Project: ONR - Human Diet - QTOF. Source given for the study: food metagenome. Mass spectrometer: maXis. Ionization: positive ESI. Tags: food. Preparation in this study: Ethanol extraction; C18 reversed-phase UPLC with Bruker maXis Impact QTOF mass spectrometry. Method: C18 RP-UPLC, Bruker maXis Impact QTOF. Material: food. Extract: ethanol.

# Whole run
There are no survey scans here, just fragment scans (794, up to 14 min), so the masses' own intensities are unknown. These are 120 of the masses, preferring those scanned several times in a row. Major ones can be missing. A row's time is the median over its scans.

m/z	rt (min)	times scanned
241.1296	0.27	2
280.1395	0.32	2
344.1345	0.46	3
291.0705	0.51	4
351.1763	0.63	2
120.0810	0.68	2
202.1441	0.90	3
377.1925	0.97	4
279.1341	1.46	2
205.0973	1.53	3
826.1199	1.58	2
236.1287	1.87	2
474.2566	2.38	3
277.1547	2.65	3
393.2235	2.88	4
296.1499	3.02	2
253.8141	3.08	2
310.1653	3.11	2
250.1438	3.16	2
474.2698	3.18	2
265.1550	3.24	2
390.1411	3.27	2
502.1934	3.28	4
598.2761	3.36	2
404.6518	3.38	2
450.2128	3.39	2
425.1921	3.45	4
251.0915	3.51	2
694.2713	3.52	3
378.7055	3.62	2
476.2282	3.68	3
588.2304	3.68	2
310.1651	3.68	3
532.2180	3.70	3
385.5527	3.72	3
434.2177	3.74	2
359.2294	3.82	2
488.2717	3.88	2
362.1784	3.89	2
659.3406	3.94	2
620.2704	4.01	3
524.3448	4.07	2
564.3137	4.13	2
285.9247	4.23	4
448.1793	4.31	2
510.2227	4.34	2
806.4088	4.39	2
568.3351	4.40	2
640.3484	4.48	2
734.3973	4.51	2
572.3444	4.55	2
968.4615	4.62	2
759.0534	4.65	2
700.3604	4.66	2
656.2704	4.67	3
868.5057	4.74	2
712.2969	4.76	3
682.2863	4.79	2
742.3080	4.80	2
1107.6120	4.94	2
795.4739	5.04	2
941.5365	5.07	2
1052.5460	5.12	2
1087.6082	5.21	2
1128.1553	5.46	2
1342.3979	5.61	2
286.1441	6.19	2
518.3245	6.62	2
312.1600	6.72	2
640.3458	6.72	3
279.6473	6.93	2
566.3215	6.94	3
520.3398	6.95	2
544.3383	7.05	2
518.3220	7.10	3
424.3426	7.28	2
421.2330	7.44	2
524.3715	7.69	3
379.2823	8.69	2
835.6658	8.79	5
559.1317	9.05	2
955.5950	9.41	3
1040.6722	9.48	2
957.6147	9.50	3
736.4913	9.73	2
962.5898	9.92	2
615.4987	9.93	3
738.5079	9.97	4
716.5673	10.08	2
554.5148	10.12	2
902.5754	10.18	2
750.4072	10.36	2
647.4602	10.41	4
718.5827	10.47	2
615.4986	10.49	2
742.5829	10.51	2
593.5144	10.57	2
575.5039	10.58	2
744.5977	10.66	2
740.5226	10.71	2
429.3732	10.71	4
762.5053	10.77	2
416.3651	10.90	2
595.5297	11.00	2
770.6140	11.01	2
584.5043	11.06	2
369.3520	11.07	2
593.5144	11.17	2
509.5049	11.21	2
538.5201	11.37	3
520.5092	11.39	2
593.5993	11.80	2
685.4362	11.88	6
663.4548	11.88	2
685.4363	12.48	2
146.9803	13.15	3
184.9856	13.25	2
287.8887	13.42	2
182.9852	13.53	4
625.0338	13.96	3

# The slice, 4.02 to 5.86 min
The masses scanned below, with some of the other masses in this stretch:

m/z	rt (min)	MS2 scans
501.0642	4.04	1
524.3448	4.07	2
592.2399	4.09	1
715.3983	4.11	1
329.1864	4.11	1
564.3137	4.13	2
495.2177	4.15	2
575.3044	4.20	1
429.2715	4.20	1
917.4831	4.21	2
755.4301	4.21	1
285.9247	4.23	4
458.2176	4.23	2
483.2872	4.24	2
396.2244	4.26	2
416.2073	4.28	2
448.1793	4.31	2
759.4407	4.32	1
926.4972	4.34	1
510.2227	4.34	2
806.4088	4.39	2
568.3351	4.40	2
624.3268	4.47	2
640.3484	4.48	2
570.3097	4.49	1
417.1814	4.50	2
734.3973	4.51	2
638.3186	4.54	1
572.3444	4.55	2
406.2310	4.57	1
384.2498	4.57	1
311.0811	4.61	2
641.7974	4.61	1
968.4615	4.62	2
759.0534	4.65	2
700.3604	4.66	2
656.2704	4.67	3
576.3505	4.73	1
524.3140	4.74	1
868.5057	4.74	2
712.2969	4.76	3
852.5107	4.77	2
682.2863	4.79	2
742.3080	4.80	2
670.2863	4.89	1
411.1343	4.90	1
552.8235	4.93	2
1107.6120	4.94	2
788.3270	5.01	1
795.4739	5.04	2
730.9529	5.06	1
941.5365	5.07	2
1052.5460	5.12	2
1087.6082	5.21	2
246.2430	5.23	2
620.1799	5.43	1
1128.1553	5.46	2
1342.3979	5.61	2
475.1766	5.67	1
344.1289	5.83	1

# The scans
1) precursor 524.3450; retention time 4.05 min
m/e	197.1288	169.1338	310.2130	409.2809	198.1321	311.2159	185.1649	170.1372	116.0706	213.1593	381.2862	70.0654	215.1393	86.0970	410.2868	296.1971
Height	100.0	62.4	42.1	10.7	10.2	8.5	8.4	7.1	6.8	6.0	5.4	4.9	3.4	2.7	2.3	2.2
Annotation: Ion C26H46N5O6+, likely [M+H]+ of C26H45N5O6; structure open. Likely class: Polypeptides.
Possible structures for C26H45N5O6 [M+H]+ (probability): 45% CC(C)CC(NC(=O)C(N)C(C)C)C(=O)N1CCCC1C(=O)NC(C(=O)N1CCCC1C(=O)O)C(C)C; 5% CCC(C)C(NC(=O)C(N)C(C)C)C(=O)N1CCCC1C(=O)NC(C(=O)N1CCCC1C(=O)O)C(C)C (in silico); 50% not listed
Peak assignments: 70.0654: C4H8N+; 116.0706: C5H10NO2+; 169.1338: C9H17N2O+; 185.1649: C10H21N2O+; 197.1288: C10H17N2O2+; 213.1593: C11H21N2O2+; 310.2130: C16H28N3O3+; 381.2862: C20H37N4O3+; 409.2809: C21H37N4O4+

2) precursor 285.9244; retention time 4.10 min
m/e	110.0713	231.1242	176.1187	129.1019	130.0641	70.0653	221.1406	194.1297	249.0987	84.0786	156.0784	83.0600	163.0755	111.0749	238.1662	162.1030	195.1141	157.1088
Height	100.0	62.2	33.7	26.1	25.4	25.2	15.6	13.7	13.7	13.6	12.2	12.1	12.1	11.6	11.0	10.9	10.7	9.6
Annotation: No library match. Formula: undetermined. By mass alone: 83.0600 C4H7N2+, 70.0653 C4H8N+. Commonly read as 70.0653 (proline immonium), though other structures fit.

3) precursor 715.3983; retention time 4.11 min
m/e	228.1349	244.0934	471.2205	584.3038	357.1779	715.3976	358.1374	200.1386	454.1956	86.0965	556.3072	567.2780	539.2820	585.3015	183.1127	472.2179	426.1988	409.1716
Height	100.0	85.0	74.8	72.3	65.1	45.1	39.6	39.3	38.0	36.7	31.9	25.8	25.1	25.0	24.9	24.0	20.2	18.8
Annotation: Ion C31H55N8O11+, likely [M+H]+ of C31H54N8O11; structure open.
Peak assignments: 86.0965: C5H12N+; 183.1127: C9H15N2O2+; 228.1349: C10H18N3O3+; 244.0934: C9H14N3O5+; 454.1956: C21H30N2O9+•; 471.2205: C19H31N6O8+; 472.2179: C22H34NO10+; 539.2820: C24H39N6O8+; 567.2780: C25H39N6O9+; 584.3038: C25H42N7O9+; 715.3976: C31H55N8O11+ (precursor)

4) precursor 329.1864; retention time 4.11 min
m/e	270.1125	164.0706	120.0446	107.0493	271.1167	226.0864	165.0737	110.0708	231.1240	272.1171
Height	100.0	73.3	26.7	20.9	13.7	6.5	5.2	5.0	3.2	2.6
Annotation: Ion C19H25N2O3+, likely [M]+ of C19H25N2O3; structure open. Likely class: Benzene and substituted derivatives.
Possible structures for C19H25N2O3 [M]+ (probability): 21% C[N+](C)(C)CCOC(=O)c1ccc(NCc2ccccc2O)cc1 (in silico); 79% not listed
Peak assignments: 107.0493: C7H7O+; 120.0446: C7H6NO+; 164.0706: C9H10NO2+; 226.0864: C14H12NO2+; 270.1125: C16H16NO3+

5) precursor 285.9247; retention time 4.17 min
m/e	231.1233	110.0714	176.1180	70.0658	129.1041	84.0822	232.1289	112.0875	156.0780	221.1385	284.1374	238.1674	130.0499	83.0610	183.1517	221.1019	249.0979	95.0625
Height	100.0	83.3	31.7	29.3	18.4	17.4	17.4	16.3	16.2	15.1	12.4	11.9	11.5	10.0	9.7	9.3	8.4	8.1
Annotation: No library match. Formula: undetermined. By mass alone: 83.0610 C4H7N2+.

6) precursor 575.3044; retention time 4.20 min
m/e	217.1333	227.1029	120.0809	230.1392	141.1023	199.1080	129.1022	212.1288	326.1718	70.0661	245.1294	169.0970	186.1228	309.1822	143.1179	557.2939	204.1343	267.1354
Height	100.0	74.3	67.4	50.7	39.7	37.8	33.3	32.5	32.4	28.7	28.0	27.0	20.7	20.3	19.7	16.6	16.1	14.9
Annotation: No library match. Candidate ion formulas, none certain: C24H43N6O10+ 0.16. Precursor loses H2O to 557.2939. By mass alone: 169.0970 C8H13N2O2+, 143.1179 C7H15N2O+, 141.1023 C7H13N2O+, 129.1022 C6H13N2O+, 120.0809 C8H10N+. Commonly read as 120.0809 (phenylalanine immonium), though other structures fit.

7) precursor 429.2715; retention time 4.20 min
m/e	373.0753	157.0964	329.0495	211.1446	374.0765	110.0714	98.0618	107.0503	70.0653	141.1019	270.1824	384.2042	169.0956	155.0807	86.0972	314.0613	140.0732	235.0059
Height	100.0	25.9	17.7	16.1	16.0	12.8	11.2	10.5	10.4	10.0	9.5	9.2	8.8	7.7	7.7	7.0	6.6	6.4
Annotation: Best ion formula, uncertain: C20H37N4O6+. This spectrum alone may not be enough to confirm it. Some main peaks are unassigned, so the spectrum may be mixed.

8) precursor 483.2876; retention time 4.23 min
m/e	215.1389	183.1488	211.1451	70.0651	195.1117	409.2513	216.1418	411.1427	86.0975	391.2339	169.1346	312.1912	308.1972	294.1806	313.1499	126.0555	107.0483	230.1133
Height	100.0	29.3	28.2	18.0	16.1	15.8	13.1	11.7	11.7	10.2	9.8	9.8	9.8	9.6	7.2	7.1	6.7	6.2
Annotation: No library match. Formula: undetermined. By mass alone: 126.0555 C6H8NO2+, 70.0651 C4H8N+. Commonly read as 70.0651 (proline immonium), though other structures fit.

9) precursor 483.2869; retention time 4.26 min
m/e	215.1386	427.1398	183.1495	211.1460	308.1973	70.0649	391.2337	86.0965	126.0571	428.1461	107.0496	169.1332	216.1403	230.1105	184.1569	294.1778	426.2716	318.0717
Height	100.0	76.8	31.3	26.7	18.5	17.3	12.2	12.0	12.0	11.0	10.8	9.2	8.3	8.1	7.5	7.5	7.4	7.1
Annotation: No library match. Formula: undetermined. By mass alone: 107.0496 C7H7O+, 86.0965 C5H12N+, 70.0649 C4H8N+. Commonly read as 70.0649 (proline immonium), though other structures fit.

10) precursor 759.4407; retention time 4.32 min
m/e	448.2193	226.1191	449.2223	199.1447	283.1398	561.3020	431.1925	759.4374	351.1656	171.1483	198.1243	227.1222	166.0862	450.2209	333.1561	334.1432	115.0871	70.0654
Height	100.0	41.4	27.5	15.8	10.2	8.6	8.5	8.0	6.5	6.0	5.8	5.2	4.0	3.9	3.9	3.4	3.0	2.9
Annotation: Ion C37H59N8O9+, likely [M+H]+ of C37H58N8O9; structure open.
Peak assignments: 198.1243: C9H16N3O2+; 199.1447: C10H19N2O2+; 226.1191: C10H16N3O3+; 431.1925: C21H27N4O6+; 448.2193: C21H30N5O6+; 561.3020: C27H41N6O7+; 759.4374: C37H59N8O9+ (precursor)

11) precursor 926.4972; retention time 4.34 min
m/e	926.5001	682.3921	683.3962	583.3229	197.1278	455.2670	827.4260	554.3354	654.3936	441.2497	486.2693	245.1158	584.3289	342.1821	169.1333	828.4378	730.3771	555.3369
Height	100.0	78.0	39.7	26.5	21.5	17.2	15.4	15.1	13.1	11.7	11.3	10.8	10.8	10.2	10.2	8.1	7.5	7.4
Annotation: [M+H]+ of C45H67N9O12; a weak lead is CCC(C)C(NC(=O)C(Cc1ccccc1)NC(=O)C1CCCN1C(=O)C1CCCN1C(=O)C(N)C(C)C)C(=O)NC(CCC(N)=O)C(=O)N1CCCC1C(=O)NC(CCC(=O)O)C(=O)O or something close to it.
Peak assignments: 169.1333: C9H17N2O+; 197.1278: C10H17N2O2+; 342.1821: C19H24N3O3+; 730.3771: C35H52N7O10+; 828.4378: C42H62N5O12+; 926.5001: C45H68N9O12+ (precursor)

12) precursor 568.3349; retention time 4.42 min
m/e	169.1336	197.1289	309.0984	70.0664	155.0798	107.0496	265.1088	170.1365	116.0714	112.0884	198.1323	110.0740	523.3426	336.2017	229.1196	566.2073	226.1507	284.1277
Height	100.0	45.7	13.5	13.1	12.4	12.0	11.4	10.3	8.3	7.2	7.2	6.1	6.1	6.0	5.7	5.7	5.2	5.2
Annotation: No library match. Candidate ion formulas, none certain: C27H46N5O8+ 0.08. By mass alone: 169.1336 C9H17N2O+, 107.0496 C7H7O+.

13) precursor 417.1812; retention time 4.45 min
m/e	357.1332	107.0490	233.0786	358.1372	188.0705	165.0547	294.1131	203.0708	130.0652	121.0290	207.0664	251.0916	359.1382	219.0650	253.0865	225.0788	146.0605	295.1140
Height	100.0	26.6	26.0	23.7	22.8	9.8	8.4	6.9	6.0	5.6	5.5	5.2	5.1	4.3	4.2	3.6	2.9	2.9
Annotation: Ion formula C25H25N2O4+; adduct and structure open. This scan alone may not settle the call.

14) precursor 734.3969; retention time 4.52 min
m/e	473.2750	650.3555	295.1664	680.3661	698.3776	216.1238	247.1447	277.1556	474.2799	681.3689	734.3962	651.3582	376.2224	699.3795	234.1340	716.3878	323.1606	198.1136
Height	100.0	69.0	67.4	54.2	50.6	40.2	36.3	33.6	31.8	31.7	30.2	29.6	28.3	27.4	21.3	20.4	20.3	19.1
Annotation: C35H51F3N9O5+ fits the precursor's mass; [M+H]+ of C35H50F3N9O5. Structure not assigned.
Peak assignments: 234.1340: C10H20NO5+; 680.3661: C35H45F3N9O2+; 698.3776: C35H47F3N9O3+; 699.3795: C35H49F2N8O5+; 716.3878: C35H49F3N9O4+; 734.3962: C35H51F3N9O5+ (precursor)

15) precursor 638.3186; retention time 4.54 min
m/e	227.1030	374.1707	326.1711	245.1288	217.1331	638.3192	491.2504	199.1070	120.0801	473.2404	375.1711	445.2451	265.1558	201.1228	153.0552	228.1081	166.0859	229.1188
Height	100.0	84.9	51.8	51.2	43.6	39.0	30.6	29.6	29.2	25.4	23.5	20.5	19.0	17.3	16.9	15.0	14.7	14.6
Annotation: Ion C33H44N5O8+, likely [M+H]+ of C33H43N5O8; structure open.
Possible structures for C33H43N5O8 [M+H]+ (probability): 22% CC(C)C(NC(=O)C(CCC(=O)O)NC(=O)C1CCCN1C(=O)C(N)Cc1ccccc1)C(=O)NC(Cc1ccccc1)C(=O)O (in silico); 78% not listed
Peak assignments: 120.0801: C8H10N+; 153.0552: C8H9O3+; 166.0859: C9H12NO2+; 201.1228: C9H17N2O3+; 217.1331: C13H17N2O+; 227.1030: C10H15N2O4+; 229.1188: C10H17N2O4+; 245.1288: C14H17N2O2+; 265.1558: C14H21N2O3+; 326.1711: C15H24N3O5+; 374.1707: C19H24N3O5+; 445.2451: C23H33N4O5+; 473.2404: C24H33N4O6+; 491.2504: C24H35N4O7+; 638.3192: C33H44N5O8+ (precursor)

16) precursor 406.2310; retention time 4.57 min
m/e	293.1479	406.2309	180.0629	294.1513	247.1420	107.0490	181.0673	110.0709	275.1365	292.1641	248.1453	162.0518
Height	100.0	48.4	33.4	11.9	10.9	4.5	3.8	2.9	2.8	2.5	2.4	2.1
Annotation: Ion C19H33N3NaO5+, likely [M+Na]+ of C19H33N3O5; structure open.
Peak assignments: 107.0490: C7H7O+; 180.0629: C7H11NNaO3+; 247.1420: C12H20N2NaO2+; 293.1479: C13H22N2NaO4+; 406.2309: C19H33N3NaO5+ (precursor)

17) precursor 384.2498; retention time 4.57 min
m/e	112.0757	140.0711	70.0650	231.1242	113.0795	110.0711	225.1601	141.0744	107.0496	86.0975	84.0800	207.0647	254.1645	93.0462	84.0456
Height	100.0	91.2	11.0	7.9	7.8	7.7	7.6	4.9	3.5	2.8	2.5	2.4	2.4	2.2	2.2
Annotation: Appears at about the same time as scan 16, and together they fit one molecule, C19H33N3O5, as [M+Na]+ there and [M+H]+ here. The ion is then C19H34N3O5+.
Peak assignments: 70.0650: C4H8N+; 110.0711: C5H8N3+; 112.0757: C6H10NO+; 140.0711: C7H10NO2+; 225.1601: C12H21N2O2+

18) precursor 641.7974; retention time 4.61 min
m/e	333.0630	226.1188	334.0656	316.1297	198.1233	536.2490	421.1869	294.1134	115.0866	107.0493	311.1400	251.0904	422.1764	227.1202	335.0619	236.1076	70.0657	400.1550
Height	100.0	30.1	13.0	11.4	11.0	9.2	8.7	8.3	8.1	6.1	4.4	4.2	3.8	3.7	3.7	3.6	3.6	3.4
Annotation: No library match. Formula: undetermined. By mass alone: 115.0866 C5H11N2O+, 107.0493 C7H7O+.

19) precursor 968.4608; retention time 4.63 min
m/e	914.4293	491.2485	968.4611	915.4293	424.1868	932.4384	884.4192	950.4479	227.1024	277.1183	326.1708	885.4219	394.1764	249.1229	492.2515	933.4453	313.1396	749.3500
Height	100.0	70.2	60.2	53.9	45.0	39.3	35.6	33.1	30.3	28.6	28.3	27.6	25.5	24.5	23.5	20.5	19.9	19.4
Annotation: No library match. Formula: undetermined. Precursor loses 2 H2O to 932.4384, 3 H2O to 914.4293.

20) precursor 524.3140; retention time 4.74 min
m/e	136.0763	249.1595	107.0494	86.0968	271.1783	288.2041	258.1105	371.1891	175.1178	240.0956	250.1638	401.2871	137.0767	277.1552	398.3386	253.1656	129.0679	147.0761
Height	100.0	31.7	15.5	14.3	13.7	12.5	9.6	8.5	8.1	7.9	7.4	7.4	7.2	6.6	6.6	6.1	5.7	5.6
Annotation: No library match. Formula: undetermined. By mass alone: 147.0761 C5H11N2O3+, 136.0763 C8H10NO+, 107.0494 C7H7O+, 86.0968 C5H12N+. Commonly read as 136.0763 (tyrosine immonium), though other structures fit.

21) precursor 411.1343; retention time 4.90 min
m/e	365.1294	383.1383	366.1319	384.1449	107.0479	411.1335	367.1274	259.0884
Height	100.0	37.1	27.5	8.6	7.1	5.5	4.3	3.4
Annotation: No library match. Formula: undetermined. Precursor loses CH2O2 to 365.1294.

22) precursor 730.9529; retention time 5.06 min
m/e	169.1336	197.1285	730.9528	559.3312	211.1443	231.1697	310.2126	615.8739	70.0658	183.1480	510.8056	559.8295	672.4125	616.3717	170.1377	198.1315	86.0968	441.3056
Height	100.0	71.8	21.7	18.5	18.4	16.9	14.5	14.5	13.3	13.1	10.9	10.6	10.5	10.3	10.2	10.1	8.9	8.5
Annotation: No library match. Formula: undetermined. By mass alone: 169.1336 C9H17N2O+, 86.0968 C5H12N+.

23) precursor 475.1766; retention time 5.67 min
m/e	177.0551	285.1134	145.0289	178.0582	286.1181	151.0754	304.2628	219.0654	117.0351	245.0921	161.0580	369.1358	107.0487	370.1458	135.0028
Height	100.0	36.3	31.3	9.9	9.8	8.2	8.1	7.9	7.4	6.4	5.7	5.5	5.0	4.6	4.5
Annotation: Ion C28H27O7+, likely [M+H]+ of C28H26O7; structure open. Likely class: Diarylheptanoids.
Possible structures for C28H26O7 [M+H]+ (probability): 48% COc1cc(C=CC(=O)C(Cc2ccc(O)cc2)C(=O)C=Cc2ccc(O)c(OC)c2)ccc1O; 4% COc1cc(C=CC(=O)CC(=O)C=Cc2ccc(O)c(OCCc3ccccc3O)c2)ccc1O; 3% COc1cc(C=CC(=O)CC(=O)C=Cc2ccc(OCc3ccc(O)cc3)c(OC)c2)ccc1O (in silico); 45% not listed
Peak assignments: 107.0487: C7H7O+; 145.0289: C9H5O2+; 151.0754: C9H11O2+; 177.0551: C10H9O3+; 219.0654: C12H11O4+; 285.1134: C17H17O4+

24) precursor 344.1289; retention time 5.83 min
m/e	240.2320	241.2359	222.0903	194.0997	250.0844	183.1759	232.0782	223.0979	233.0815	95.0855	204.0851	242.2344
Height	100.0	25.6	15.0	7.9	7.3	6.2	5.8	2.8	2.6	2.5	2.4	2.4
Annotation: Best ion formula, uncertain: C22H18NO3+. This scan alone may not settle the call. Some main peaks are unassigned, so the spectrum may be mixed.

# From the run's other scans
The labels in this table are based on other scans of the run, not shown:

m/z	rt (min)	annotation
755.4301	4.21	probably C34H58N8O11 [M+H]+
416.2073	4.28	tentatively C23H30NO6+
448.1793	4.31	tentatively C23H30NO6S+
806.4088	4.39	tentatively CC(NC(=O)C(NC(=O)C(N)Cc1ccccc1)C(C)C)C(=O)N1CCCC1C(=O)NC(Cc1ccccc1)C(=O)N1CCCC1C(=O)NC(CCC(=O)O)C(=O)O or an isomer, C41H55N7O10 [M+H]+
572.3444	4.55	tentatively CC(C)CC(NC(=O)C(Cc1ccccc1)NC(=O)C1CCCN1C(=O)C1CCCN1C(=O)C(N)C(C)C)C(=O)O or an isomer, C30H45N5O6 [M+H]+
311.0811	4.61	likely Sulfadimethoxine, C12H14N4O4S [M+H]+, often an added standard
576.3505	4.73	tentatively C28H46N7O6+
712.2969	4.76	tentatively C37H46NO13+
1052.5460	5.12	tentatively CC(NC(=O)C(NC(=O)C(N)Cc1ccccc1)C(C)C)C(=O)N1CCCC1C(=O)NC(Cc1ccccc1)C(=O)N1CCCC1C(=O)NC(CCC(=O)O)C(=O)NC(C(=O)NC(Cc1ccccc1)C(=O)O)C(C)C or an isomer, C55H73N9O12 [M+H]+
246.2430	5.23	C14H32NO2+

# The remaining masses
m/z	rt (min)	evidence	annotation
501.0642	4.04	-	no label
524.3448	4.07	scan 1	probably C26H45N5O6 [M+H]+
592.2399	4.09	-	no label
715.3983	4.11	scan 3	probably C31H54N8O11 [M+H]+
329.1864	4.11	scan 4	probably C19H25N2O3 [M]+
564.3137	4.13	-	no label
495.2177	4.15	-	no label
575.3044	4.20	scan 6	no label
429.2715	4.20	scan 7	tentatively C20H37N4O6+ (the spectrum may be mixed)
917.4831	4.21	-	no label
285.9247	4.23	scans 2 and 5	no label
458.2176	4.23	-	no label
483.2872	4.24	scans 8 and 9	no label
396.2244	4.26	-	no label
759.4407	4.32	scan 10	probably C37H58N8O9 [M+H]+
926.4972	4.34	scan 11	tentatively CCC(C)C(NC(=O)C(Cc1ccccc1)NC(=O)C1CCCN1C(=O)C1CCCN1C(=O)C(N)C(C)C)C(=O)NC(CCC(N)=O)C(=O)N1CCCC1C(=O)NC(CCC(=O)O)C(=O)O or an isomer, C45H67N9O12 [M+H]+
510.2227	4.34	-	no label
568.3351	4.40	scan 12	no label
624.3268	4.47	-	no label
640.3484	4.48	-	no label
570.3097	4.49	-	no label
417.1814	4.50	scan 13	probably C25H25N2O4+
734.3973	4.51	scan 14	probably C35H50F3N9O5 [M+H]+
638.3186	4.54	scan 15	probably C33H43N5O8 [M+H]+
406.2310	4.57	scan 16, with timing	probably [M+Na]+ of the molecule that gives 384.2498 (C19H33N3O5)
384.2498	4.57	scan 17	probably C19H33N3O5 [M+H]+
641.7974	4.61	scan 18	no label
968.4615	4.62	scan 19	no label
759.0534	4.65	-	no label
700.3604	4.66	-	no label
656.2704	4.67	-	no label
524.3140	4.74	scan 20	no label
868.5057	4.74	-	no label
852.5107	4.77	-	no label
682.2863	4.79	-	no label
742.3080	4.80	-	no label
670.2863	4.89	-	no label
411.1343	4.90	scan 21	no label
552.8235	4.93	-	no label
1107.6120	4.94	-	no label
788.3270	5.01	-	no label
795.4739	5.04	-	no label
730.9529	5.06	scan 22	no label
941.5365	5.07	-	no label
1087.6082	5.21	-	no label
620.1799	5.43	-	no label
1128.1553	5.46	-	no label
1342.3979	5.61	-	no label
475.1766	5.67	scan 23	probably C28H26O7 [M+H]+
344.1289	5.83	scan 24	tentatively C22H18NO3+ (the spectrum may be mixed)

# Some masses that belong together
- At 4.57 min, 2 masses probably come from one molecule, C19H33N3O5: 384.2498 [M+H]+ and 406.2310 [M+Na]+.